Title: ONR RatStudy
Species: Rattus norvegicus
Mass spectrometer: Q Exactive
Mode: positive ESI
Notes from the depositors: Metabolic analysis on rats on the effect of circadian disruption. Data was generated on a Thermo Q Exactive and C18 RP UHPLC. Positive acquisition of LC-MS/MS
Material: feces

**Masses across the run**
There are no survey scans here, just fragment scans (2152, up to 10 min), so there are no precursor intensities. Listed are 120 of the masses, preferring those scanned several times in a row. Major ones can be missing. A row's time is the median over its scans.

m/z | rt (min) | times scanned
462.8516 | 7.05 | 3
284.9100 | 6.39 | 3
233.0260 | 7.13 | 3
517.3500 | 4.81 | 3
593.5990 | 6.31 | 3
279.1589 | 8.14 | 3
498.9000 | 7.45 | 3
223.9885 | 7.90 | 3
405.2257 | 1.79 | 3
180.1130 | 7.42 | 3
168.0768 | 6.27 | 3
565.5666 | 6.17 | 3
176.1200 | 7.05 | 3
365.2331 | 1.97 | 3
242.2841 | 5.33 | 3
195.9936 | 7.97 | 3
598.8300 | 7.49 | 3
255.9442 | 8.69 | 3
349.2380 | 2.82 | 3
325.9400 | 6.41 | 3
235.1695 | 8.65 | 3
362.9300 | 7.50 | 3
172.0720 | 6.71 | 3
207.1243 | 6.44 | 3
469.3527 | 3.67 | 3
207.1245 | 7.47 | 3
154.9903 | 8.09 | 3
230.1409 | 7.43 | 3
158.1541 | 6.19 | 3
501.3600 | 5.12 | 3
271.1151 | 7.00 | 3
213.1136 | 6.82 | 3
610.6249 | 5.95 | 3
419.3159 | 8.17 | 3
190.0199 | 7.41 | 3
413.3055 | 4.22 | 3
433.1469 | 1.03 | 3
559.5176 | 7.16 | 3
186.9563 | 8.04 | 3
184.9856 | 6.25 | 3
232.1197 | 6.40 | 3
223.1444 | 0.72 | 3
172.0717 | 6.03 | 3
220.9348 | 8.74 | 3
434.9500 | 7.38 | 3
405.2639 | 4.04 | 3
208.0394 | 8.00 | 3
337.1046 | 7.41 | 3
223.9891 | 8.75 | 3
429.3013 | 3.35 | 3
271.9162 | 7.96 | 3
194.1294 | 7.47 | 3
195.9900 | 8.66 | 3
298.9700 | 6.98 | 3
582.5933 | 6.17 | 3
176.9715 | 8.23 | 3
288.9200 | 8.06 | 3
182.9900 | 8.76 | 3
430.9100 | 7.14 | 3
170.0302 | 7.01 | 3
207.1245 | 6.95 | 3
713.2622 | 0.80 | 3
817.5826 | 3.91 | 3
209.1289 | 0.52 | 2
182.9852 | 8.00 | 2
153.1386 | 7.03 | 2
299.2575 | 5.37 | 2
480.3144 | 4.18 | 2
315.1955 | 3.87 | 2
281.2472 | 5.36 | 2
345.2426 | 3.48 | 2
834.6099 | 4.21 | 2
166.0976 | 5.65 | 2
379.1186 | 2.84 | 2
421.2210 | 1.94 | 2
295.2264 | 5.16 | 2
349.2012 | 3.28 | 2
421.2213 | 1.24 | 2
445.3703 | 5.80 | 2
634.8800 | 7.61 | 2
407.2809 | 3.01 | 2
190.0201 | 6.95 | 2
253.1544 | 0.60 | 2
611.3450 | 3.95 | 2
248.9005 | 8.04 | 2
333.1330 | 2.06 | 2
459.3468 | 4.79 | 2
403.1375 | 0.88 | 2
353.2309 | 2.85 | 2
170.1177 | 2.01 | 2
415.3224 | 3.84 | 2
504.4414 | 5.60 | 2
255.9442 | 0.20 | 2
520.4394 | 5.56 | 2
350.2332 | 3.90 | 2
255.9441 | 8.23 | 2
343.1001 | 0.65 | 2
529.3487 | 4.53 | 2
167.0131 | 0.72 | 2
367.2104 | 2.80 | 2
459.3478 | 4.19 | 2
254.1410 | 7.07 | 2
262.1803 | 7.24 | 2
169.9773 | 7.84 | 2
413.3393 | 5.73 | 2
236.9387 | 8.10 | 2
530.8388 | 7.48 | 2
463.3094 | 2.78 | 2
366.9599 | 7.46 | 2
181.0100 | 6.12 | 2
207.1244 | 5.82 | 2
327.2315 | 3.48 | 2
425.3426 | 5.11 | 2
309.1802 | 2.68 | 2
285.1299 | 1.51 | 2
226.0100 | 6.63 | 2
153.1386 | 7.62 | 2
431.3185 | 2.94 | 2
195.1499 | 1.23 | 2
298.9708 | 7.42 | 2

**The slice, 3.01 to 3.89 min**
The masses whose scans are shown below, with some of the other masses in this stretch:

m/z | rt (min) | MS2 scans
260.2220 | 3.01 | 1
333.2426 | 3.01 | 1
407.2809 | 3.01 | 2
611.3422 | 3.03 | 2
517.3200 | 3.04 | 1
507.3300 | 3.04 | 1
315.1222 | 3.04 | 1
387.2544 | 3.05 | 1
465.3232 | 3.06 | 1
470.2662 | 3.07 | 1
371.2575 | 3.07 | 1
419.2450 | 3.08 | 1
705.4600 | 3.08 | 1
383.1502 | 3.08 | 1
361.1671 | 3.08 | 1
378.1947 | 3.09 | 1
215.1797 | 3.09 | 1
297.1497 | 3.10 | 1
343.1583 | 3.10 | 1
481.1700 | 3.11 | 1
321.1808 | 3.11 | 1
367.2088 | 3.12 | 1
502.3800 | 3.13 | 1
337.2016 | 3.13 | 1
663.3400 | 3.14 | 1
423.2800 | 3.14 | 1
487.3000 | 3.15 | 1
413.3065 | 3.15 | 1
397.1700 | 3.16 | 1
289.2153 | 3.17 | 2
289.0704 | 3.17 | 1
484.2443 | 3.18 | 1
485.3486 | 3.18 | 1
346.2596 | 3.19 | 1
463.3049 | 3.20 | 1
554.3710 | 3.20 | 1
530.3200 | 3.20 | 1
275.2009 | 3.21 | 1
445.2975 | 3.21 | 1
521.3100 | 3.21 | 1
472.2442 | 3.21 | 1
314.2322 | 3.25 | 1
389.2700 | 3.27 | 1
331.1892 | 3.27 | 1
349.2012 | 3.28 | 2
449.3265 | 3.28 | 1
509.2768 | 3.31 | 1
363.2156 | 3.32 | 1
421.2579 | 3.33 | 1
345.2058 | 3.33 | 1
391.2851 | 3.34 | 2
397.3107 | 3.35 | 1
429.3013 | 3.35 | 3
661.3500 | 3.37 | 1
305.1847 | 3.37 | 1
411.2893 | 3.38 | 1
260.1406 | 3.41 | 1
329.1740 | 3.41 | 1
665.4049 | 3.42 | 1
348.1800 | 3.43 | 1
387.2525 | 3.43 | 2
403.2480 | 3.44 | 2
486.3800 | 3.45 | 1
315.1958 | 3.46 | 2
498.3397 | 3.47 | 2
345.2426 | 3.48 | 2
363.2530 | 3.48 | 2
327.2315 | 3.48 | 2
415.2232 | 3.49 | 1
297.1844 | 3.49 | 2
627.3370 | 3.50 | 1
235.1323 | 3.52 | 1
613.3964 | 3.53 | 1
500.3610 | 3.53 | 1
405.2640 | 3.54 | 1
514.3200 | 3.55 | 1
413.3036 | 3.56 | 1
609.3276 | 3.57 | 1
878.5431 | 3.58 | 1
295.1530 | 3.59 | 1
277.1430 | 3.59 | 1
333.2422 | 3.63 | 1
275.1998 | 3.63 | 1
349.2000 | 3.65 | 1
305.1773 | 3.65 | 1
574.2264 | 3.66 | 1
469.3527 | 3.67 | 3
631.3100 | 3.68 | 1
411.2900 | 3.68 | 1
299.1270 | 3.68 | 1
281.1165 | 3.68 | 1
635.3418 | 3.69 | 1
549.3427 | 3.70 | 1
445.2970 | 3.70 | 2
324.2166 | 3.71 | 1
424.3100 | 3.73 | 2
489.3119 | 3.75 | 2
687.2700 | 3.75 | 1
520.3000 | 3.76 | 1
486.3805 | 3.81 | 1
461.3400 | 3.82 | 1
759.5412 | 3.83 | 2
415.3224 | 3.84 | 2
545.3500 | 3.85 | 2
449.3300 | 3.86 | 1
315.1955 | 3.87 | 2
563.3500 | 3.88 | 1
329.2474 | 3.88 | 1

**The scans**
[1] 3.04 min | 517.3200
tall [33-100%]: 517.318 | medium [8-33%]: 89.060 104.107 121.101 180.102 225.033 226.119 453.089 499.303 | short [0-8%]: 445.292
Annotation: By mass alone: 121.101 C9H13+, 104.107 C5H14NO+, 89.060 C4H9O2+. Commonly read as 104.107 (choline), 89.060 (polyethylene glycol unit), though other structures fit. No formula scored well. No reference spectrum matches.

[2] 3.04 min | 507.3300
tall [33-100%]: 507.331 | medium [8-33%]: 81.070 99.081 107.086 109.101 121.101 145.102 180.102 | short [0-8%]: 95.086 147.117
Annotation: By mass alone: 147.117 C11H15+, 145.102 C11H13+, 121.101 C9H13+, 109.101 C8H13+, 107.086 C8H11+, 95.086 C7H11+, 81.070 C6H9+. No formula scored well. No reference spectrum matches.

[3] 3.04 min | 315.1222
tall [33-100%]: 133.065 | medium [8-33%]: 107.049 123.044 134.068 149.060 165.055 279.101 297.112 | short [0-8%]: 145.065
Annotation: C18H19O5+; most likely C18H18O5 as [M+H]+. No structure assigned. (p = 0.99).
Candidates for C18H18O5 [M+H]+, with the chance of each:
5-Hydroxyenterolactone, O=C1OCC(Cc2cccc(O)c2)C1Cc1cc(O)cc(O)c1 26%
4'-Hydroxyenterolactone, O=C1OCC(Cc2ccc(O)c(O)c2)C1Cc1cccc(O)c1 10%
4-Hydroxyenterolactone, O=C1OCC(Cc2cccc(O)c2)C1Cc1ccc(O)c(O)c1 8%
6'-Hydroxyenterolactone, O=C1OCC(Cc2cc(O)ccc2O)C1Cc1cccc(O)c1 4%
6-Hydroxyenterolactone, O=C1OCC(Cc2cccc(O)c2)C1Cc1cc(O)ccc1O 4%
not listed 48%
Peak assignments:
m/z 297.112 C18H17O4+ (H2O lost)
m/z 279.101 C18H15O3+ (2 H2O lost)
m/z 165.055 C9H9O3+
m/z 149.060 C9H9O2+
m/z 145.065 C10H9O+
m/z 133.065 C9H9O+
m/z 123.044 C7H7O2+
m/z 107.049 C7H7O+

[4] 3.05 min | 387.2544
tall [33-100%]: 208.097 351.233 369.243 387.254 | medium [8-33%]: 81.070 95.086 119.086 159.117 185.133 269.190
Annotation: The ion is C24H35O4+. (p = 1.00). Class: Steroids and steroid derivatives.
Peak assignments:
m/z 387.254 precursor
m/z 369.243 C24H33O3+ (H2O lost)
m/z 351.233 C24H31O2+ (2 H2O lost)
m/z 269.190 C19H25O+
m/z 185.133 C14H17+
m/z 159.117 C12H15+
m/z 119.086 C9H11+
m/z 95.086 C7H11+
m/z 81.070 C6H9+

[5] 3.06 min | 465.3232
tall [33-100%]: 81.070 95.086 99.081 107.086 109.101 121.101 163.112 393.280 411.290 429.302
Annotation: Losses from the precursor: 2 H2O to 429.302, 3 H2O to 411.290. By mass alone: 121.101 C9H13+, 109.101 C8H13+, 107.086 C8H11+, 95.086 C7H11+, 81.070 C6H9+. No formula scored well. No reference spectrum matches.

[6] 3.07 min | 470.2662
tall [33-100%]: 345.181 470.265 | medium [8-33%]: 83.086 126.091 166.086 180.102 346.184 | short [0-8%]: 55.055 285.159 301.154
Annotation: By mass alone: 83.086 C6H11+, 55.055 C4H7+. No formula scored well. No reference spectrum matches.

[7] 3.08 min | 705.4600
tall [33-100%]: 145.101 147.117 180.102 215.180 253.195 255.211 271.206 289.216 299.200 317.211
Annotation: By mass alone: 147.117 C11H15+, 145.101 C11H13+. Ranked ion formulas (unconfirmed): C39H66N2O7P+, score 0.11. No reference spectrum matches.

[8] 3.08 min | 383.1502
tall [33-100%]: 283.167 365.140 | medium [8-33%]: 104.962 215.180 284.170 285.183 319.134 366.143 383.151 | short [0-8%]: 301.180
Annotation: Ion formula probably C17H28NaO6S+. (p = 0.64).
Peak assignments:
m/z 383.151 precursor
m/z 365.140 C17H26NaO5S+ (H2O lost)
m/z 319.134 C16H24NaO3S+ (CH2O2 + H2O lost)
m/z 301.180 C17H26NaO3+ (H2O3S lost)
m/z 285.183 C17H26NaO2+ (H2O4S lost)
m/z 215.180 C16H23+
m/z 104.962 H2NaO3S+

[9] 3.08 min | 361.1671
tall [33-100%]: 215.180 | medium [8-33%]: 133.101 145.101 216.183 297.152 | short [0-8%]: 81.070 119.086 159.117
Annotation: Ion formula probably C20H25O6+. (p = 0.74).
Peak assignments:
m/z 215.180 C16H23+
m/z 159.117 C12H15+
m/z 145.101 C11H13+
m/z 133.101 C10H13+
m/z 119.086 C9H11+
m/z 81.070 C6H9+

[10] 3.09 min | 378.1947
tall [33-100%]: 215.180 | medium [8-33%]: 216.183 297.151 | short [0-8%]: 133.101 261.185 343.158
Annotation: By mass alone: 133.101 C10H13+. Ranked ion formulas (unconfirmed): C20H29ClN3O2+, score 0.17. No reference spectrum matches.

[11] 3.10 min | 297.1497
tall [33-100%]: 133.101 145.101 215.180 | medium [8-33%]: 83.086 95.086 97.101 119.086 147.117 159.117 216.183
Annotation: By mass alone: 159.117 C12H15+, 147.117 C11H15+, 145.101 C11H13+, 133.101 C10H13+, 119.086 C9H11+, 97.101 C7H13+, 95.086 C7H11+, 83.086 C6H11+. No formula scored well. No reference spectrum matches.

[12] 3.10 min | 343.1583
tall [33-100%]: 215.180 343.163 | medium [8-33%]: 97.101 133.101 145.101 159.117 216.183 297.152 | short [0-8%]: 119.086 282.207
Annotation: Losses from the precursor: CH2O2 to 297.152. By mass alone: 159.117 C12H15+, 145.101 C11H13+, 133.101 C10H13+, 119.086 C9H11+, 97.101 C7H13+. No formula scored well. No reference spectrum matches.

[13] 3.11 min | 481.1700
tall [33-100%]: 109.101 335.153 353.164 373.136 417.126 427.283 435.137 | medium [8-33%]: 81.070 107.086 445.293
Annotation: By mass alone: 109.101 C8H13+, 107.086 C8H11+, 81.070 C6H9+. No formula scored well. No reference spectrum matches.

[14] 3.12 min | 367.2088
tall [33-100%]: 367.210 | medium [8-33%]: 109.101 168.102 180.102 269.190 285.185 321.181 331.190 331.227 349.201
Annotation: By mass alone: 109.101 C8H13+. No formula scored well. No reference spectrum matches.

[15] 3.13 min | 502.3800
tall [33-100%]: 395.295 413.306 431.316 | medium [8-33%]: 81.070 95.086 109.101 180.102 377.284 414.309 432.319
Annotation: By mass alone: 109.101 C8H13+, 95.086 C7H11+, 81.070 C6H9+. No formula scored well. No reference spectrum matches.

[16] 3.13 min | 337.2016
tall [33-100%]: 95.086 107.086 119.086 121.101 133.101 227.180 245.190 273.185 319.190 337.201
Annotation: C19H29O5+; most likely C19H28O5 as [M+H]+. No structure assigned. (p = 0.82).
Peak assignments:
m/z 337.201 precursor
m/z 319.190 C19H27O4+ (H2O lost)
m/z 273.185 C18H25O2+ (CH2O2 + H2O lost)
m/z 245.190 C17H25O+ (C2H4O4 lost)
m/z 227.180 C17H23+
m/z 133.101 C10H13+
m/z 121.101 C9H13+
m/z 119.086 C9H11+
m/z 107.086 C8H11+
m/z 95.086 C7H11+

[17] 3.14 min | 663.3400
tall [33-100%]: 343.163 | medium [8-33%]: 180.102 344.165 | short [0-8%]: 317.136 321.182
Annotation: Ion formula probably C34H48N4NaO8+. (p = 0.56).
Peak assignments:
m/z 180.102 C10H14NO2+

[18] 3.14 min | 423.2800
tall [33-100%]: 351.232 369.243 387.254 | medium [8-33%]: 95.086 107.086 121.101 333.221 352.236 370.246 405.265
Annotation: By mass alone: 121.101 C9H13+, 107.086 C8H11+, 95.086 C7H11+. No formula scored well. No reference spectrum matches.

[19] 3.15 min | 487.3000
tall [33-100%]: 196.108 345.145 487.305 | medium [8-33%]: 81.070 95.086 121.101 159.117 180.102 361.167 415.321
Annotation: Ion formula probably C25H39N6O4+. A better scan would help confirm this. (p = 0.83).
Peak assignments:
m/z 487.305 precursor
m/z 415.321 C23H39N6O+ (C2O3 lost)
m/z 345.145 C16H19N5O4+•
m/z 196.108 C9H14N3O2+
m/z 180.102 C10H14NO2+
m/z 159.117 C12H15+
m/z 121.101 C9H13+
m/z 95.086 C7H11+
m/z 81.070 C6H9+

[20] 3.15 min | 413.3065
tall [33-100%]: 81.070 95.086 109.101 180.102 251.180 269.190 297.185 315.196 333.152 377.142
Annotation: Ion formula probably C27H41O3+. (p = 0.84). Class: Steroids and steroid derivatives.
Candidates, with the chance of each:
Calcipotriol, C=C1C(=CC=C2CCCC3(C)C2CCC3C(C)C=CC(O)C2CC2)CC(O)CC1O as [M+H]+ 25%
Ruscogenin, CC1CCC2(OC1)OC1CC3C4CC=C5CC(O)CC(O)C5(C)C4CCC3(C)C1C2C as [M+H-H2O]+ 5%
not listed 70%
Peak assignments:
m/z 315.196 C20H27O3+ (C7H14 lost)
m/z 297.185 C20H25O2+
m/z 269.190 C19H25O+
m/z 251.180 C19H23+
m/z 109.101 C8H13+
m/z 95.086 C7H11+
m/z 81.070 C6H9+

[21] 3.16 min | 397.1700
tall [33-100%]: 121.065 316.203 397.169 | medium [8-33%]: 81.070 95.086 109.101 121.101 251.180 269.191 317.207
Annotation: By mass alone: 121.101 C9H13+, 109.101 C8H13+, 95.086 C7H11+, 81.070 C6H9+. No formula scored well. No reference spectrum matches.

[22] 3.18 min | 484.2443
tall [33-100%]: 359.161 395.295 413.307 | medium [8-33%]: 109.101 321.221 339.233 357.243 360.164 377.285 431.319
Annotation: Ion formula probably C26H34N3O6+. This spectrum alone may not be enough to confirm it. (p = 0.60).
Peak assignments:
m/z 359.161 C19H23N2O5+
m/z 357.243 C23H33O3+
m/z 339.233 C23H31O2+
m/z 321.221 C23H29O+
m/z 109.101 C8H13+

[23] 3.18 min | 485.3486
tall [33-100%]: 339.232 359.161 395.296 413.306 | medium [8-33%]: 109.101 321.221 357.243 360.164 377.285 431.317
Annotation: Ion formula probably C27H49O7+. (p = 0.59).
Peak assignments:
m/z 431.317 C27H43O4+ (3 H2O lost)
m/z 413.306 C27H41O3+
m/z 395.296 C27H39O2+
m/z 109.101 C8H13+

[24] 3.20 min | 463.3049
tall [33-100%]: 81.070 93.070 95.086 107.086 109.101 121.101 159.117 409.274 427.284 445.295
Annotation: The ion is C27H43O6+. (p = 1.00).
Peak assignments:
m/z 445.295 C27H41O5+ (H2O lost)
m/z 427.284 C27H39O4+ (2 H2O lost)
m/z 409.274 C27H37O3+ (3 H2O lost)
m/z 159.117 C12H15+
m/z 121.101 C9H13+
m/z 109.101 C8H13+
m/z 107.086 C8H11+
m/z 95.086 C7H11+
m/z 93.070 C7H9+
m/z 81.070 C6H9+

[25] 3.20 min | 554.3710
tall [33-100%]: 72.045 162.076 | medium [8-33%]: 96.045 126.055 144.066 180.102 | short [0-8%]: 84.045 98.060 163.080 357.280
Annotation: C30H52NO8+; most likely C30H51NO8 as [M+H]+. No structure assigned. (p = 0.88). Class: Steroids and steroid derivatives.
Peak assignments:
m/z 357.280 C24H37O2+
m/z 180.102 C10H14NO2+
m/z 162.076 C6H12NO4+
m/z 144.066 C6H10NO3+
m/z 126.055 C6H8NO2+
m/z 98.060 C5H8NO+
m/z 96.045 C5H6NO+
m/z 84.045 C4H6NO+
m/z 72.045 C3H6NO+

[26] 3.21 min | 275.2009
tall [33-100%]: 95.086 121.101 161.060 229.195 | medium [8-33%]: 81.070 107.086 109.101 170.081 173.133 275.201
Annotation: The ion is C18H27O2+. (p = 1.00).
Peak assignments:
m/z 275.201 precursor
m/z 229.195 C17H25+ (CH2O2 lost)
m/z 173.133 C13H17+
m/z 161.060 C10H9O2+
m/z 121.101 C9H13+
m/z 109.101 C8H13+
m/z 107.086 C8H11+
m/z 95.086 C7H11+
m/z 81.070 C6H9+

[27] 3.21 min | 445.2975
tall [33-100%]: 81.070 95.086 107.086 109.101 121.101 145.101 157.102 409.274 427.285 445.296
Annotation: Ion formula probably C27H41O5+. Another ion of the same compound would help confirm this. (p = 0.85).
Peak assignments:
m/z 445.296 precursor
m/z 427.285 C27H39O4+ (H2O lost)
m/z 409.274 C27H37O3+ (2 H2O lost)
m/z 157.102 C12H13+
m/z 145.101 C11H13+
m/z 121.101 C9H13+
m/z 109.101 C8H13+
m/z 107.086 C8H11+
m/z 95.086 C7H11+
m/z 81.070 C6H9+

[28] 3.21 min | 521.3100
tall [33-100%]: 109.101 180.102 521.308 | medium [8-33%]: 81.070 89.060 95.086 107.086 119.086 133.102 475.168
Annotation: Ion formula probably C29H45O8+. (p = 0.72).
Peak assignments:
m/z 521.308 precursor
m/z 133.102 C10H13+
m/z 119.086 C9H11+
m/z 109.101 C8H13+
m/z 107.086 C8H11+
m/z 95.086 C7H11+
m/z 81.070 C6H9+

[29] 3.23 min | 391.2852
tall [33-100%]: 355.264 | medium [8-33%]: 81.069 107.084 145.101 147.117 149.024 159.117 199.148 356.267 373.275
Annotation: [M+H-H2O]+ of C24H40O5; probably cholic acid, CC(CCC(=O)O)C1CCC2C3C(O)CC4CC(O)CCC4(C)C3CC(O)C12C or a near isomer. (p = 0.74).
Candidates, with the chance of each:
cholic acid, CC(CCC(=O)O)C1CCC2C3C(O)CC4CC(O)CCC4(C)C3CC(O)C12C as [M+H-H2O]+ 35%
CC(CCC(=O)O)C1CCC2C3CCC4CC(O)CCC4(C)C34OC4CC12C as [M+H]+ 4%
3beta-Hydroxy-11-oxo-5beta-cholan-24-oic Acid, CC(CCC(=O)O)C1CCC2C3CCC4CC(O)CCC4(C)C3C(=O)CC12C as [M+H]+ 4%
CC(CCC(=O)O)C1CCC2C3C(O)CC4CC(O)CCC4(C)C3C(O)CC12C as [M+H-H2O]+ 4%
3alpha,12alpha,15alpha-Trihydroxy-5beta-cholan-24-oic Acid, CC(CCC(=O)O)C1CC(O)C2C3CCC4CC(O)CCC4(C)C3CC(O)C12C as [M+H-H2O]+ 4%
not listed 49%
Peak assignments:
m/z 373.275 C24H37O3+ (H2O lost)
m/z 355.264 C24H35O2+ (2 H2O lost)
m/z 199.148 C15H19+
m/z 159.117 C12H15+
m/z 149.024 C8H5O3+
m/z 147.117 C11H15+
m/z 145.101 C11H13+
m/z 81.069 C6H9+

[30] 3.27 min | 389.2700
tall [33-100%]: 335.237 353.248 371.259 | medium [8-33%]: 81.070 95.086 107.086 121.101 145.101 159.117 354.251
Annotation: C24H37O4+; most likely C24H40O6 as [M+H-2H2O]+. No structure assigned. (p = 0.82). Class: Steroids and steroid derivatives.
Candidates, with the chance of each:
3beta,7alpha,12alpha-Trihydroxychol-5-en-24-oic Acid, CC(CCC(=O)O)C1CCC2C3C(O)C=C4CC(O)CCC4(C)C3CC(O)C12C as [M+H-H2O]+ 11%
CC(CCC(=O)O)C1CCC2C3C(O)C(O)C4CC(O)CCC4(C)C3CC(O)C12C as [M+H-2H2O]+ 5%
CC(CCC(=O)O)C1CCC2C3C(=O)C(O)C4CC(O)CCC4(C)C3CCC12C as [M+H-H2O]+ 4%
not listed 80%
Peak assignments:
m/z 371.259 C24H35O3+ (H2O lost)
m/z 353.248 C24H33O2+ (2 H2O lost)
m/z 335.237 C24H31O+ (3 H2O lost)
m/z 159.117 C12H15+
m/z 145.101 C11H13+
m/z 121.101 C9H13+
m/z 107.086 C8H11+
m/z 95.086 C7H11+
m/z 81.070 C6H9+

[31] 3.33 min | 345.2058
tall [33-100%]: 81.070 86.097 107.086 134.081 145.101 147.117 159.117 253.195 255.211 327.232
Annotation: By mass alone: 159.117 C12H15+, 147.117 C11H15+, 145.101 C11H13+, 134.081 C5H12NO3+, 107.086 C8H11+, 86.097 C5H12N+, 81.070 C6H9+. Commonly read as 86.097 (leucine or isoleucine immonium), though other structures fit. No formula scored well. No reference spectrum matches.

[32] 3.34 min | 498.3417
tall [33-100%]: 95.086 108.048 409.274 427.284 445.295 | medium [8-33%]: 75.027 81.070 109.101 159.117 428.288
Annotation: Ion formula probably C27H48NO7+. A better scan would help confirm this. (p = 0.84).
Peak assignments:
m/z 445.295 C27H41O5+ (2 H2O + NH3 lost)
m/z 427.284 C27H39O4+
m/z 409.274 C27H37O3+
m/z 159.117 C12H15+
m/z 109.101 C8H13+
m/z 95.086 C7H11+
m/z 81.070 C6H9+

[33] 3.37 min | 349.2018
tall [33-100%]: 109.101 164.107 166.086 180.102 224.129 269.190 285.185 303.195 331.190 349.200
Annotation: Ion formula probably C20H29O5+. (p = 0.79).
Peak assignments:
m/z 349.200 precursor
m/z 331.190 C20H27O4+ (H2O lost)
m/z 303.195 C19H27O3+ (CH2O2 lost)
m/z 285.185 C19H25O2+ (CH2O2 + H2O lost)
m/z 269.190 C19H25O+ (CH4O4 lost)
m/z 109.101 C8H13+

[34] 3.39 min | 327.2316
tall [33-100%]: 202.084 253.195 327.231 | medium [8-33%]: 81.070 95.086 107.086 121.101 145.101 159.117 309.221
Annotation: The ion is C22H31O2+. (p = 1.00).
Peak assignments:
m/z 327.231 precursor
m/z 309.221 C22H29O+ (H2O lost)
m/z 253.195 C19H25+ (C3H6O2 lost)
m/z 159.117 C12H15+
m/z 145.101 C11H13+
m/z 121.101 C9H13+
m/z 107.086 C8H11+
m/z 95.086 C7H11+
m/z 81.070 C6H9+

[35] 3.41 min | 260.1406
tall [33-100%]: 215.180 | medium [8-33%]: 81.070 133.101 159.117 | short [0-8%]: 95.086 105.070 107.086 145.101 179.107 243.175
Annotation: By mass alone: 159.117 C12H15+, 145.101 C11H13+, 133.101 C10H13+, 107.086 C8H11+, 95.086 C7H11+, 81.070 C6H9+. No formula scored well. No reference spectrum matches.

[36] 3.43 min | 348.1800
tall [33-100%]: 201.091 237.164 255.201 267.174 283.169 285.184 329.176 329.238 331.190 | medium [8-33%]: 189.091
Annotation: Ion formula probably C19H26NO5+. This spectrum alone may not be enough to confirm it.

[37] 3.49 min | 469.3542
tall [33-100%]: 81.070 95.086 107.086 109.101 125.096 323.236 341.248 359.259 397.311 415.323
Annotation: Ion formula probably C27H49O6+. A better scan would help confirm this. (p = 0.76).
Peak assignments:
m/z 415.323 C27H43O3+ (3 H2O lost)
m/z 397.311 C27H41O2+
m/z 125.096 C8H13O+
m/z 109.101 C8H13+
m/z 107.086 C8H11+
m/z 95.086 C7H11+
m/z 81.070 C6H9+

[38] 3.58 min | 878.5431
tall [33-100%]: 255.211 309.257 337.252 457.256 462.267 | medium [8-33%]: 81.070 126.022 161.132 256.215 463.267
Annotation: By mass alone: 161.132 C12H17+, 81.070 C6H9+. No formula scored well. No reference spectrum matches.

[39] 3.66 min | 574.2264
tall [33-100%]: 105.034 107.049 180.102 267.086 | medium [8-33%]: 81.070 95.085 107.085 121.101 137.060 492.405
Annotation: By mass alone: 121.101 C9H13+, 107.085 C8H11+, 95.085 C7H11+, 81.070 C6H9+. Ranked ion formulas (unconfirmed): C22H41NO14P+, score 0.14. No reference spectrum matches.

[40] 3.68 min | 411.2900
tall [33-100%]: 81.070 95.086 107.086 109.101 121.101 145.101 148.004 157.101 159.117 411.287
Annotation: The ion is C27H39O3+. (p = 1.00). Class: Steroids and steroid derivatives.
Peak assignments:
m/z 411.287 precursor
m/z 159.117 C12H15+
m/z 157.101 C12H13+
m/z 145.101 C11H13+
m/z 121.101 C9H13+
m/z 109.101 C8H13+
m/z 107.086 C8H11+
m/z 95.086 C7H11+
m/z 81.070 C6H9+

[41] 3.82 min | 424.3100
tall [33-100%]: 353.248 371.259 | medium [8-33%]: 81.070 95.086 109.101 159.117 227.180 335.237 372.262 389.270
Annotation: By mass alone: 159.117 C12H15+, 109.101 C8H13+, 95.086 C7H11+, 81.070 C6H9+. No formula scored well. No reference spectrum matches.

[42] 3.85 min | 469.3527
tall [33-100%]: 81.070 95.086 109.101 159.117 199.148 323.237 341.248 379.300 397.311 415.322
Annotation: C27H49O6+; most likely C27H48O6 as [M+H]+. No structure assigned. A better scan would help confirm this. (p = 0.75).
Peak assignments:
m/z 415.322 C27H43O3+ (3 H2O lost)
m/z 397.311 C27H41O2+
m/z 379.300 C27H39O+
m/z 199.148 C15H19+
m/z 159.117 C12H15+
m/z 109.101 C8H13+
m/z 95.086 C7H11+
m/z 81.070 C6H9+

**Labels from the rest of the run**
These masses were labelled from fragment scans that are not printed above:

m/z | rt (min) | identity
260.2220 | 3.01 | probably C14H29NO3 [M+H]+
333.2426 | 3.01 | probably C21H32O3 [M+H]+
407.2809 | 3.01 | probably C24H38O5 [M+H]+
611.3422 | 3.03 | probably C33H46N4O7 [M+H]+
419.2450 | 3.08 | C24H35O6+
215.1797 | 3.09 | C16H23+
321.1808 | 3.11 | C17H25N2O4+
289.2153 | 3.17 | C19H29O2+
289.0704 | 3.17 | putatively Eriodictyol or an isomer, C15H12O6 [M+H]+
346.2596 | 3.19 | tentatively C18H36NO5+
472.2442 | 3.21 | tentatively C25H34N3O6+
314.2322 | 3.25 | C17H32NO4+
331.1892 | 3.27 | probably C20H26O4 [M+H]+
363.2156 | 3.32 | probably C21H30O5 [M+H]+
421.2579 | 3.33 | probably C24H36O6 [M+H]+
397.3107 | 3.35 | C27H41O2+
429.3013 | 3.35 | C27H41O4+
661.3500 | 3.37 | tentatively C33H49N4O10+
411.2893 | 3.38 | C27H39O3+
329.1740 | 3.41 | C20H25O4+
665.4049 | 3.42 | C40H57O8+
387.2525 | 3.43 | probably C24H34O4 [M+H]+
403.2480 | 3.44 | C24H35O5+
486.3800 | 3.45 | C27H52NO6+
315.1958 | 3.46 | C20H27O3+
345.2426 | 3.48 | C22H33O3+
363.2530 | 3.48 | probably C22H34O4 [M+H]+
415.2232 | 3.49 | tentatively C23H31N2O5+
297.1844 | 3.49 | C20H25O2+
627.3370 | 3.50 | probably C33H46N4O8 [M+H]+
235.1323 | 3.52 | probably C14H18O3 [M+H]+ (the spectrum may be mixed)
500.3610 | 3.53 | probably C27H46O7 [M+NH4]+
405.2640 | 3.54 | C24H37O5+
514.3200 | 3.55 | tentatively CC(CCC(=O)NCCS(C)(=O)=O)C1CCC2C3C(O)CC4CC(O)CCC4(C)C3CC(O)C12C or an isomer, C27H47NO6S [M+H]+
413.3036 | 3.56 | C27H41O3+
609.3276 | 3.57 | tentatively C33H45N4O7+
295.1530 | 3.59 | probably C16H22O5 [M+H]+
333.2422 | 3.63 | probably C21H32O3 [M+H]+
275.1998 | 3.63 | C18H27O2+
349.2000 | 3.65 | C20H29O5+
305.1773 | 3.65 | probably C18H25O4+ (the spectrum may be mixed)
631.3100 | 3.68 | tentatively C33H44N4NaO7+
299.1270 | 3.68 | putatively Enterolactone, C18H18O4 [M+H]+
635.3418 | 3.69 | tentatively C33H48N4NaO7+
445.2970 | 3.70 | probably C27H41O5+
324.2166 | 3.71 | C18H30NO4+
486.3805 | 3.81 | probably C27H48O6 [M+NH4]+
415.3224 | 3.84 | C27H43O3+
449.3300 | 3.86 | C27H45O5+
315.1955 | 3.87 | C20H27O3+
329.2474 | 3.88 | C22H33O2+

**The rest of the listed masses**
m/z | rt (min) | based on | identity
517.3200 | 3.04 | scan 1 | unknown
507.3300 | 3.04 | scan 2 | unknown
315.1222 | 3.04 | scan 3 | probably C18H18O5 [M+H]+
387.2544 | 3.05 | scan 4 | C24H35O4+
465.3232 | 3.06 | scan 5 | unknown
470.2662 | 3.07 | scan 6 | unknown
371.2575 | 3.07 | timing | probably [M+H-2H2O]+ of the molecule that gives 407.2809 (C24H38O5)
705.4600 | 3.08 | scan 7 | unknown
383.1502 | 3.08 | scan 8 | tentatively C17H28NaO6S+
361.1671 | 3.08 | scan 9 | tentatively C20H25O6+
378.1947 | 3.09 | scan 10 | unknown
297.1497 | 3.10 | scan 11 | unknown
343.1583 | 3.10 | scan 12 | unknown
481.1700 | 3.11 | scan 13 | unknown
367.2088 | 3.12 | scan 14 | unknown
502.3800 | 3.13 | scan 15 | unknown
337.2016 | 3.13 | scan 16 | probably C19H28O5 [M+H]+
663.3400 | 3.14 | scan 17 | tentatively C34H48N4NaO8+
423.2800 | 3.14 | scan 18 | unknown
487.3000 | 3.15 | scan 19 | tentatively C25H39N6O4+
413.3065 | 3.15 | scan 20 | tentatively C27H41O3+
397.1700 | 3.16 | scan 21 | unknown
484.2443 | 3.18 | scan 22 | tentatively C26H34N3O6+
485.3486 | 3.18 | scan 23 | tentatively C27H49O7+
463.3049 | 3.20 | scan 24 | C27H43O6+
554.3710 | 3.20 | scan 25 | probably C30H51NO8 [M+H]+
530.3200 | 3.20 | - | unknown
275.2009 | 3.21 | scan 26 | C18H27O2+
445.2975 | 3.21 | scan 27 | tentatively C27H41O5+
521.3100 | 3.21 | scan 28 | tentatively C29H45O8+
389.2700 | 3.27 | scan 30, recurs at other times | probably C24H40O6 [M+H-2H2O]+ (perhaps background, or a peak's tail)
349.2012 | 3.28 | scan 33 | tentatively C20H29O5+
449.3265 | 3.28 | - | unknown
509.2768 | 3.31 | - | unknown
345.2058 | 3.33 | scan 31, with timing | probably [M+H-H2O]+ of the molecule that gives 363.2156 (C21H30O5)
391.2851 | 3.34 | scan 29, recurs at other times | likely cholic acid or an isomer, C24H40O5 [M+H-H2O]+ (perhaps background, or a peak's tail)
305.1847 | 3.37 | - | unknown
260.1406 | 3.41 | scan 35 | unknown
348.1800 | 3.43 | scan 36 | tentatively C19H26NO5+
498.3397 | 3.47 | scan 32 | tentatively C27H48NO7+
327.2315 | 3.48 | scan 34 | C22H31O2+
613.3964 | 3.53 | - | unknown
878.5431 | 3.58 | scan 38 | unknown
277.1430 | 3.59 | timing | probably [M+H-H2O]+ of the molecule that gives 295.1530 (C16H22O5)
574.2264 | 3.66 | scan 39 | unknown
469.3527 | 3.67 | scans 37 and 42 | probably C27H48O6 [M+H]+
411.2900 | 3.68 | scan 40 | C27H39O3+
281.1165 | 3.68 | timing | probably [M+H-H2O]+ of the molecule that gives 299.1270 (putatively Enterolactone)
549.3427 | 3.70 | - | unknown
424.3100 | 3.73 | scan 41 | unknown
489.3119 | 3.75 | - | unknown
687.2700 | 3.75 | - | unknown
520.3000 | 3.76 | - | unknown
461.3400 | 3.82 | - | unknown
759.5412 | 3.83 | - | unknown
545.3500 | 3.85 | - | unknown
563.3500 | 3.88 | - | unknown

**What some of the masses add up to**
- At 3.01 min, 2 masses probably come from one molecule, C24H38O5: 407.2809 [M+H]+ and 371.2575 [M+H-2H2O]+.
- At 3.32 min, 2 masses probably come from one molecule, C21H30O5: 363.2156 [M+H]+ and 345.2058 [M+H-H2O]+.
- At 3.59 min, 2 masses probably come from one molecule, C16H22O5: 295.1530 [M+H]+ and 277.1430 [M+H-H2O]+.
- At 3.68 min, 2 masses probably come from one molecule, putatively Enterolactone (C18H18O4): 299.1270 [M+H]+ and 281.1165 [M+H-H2O]+.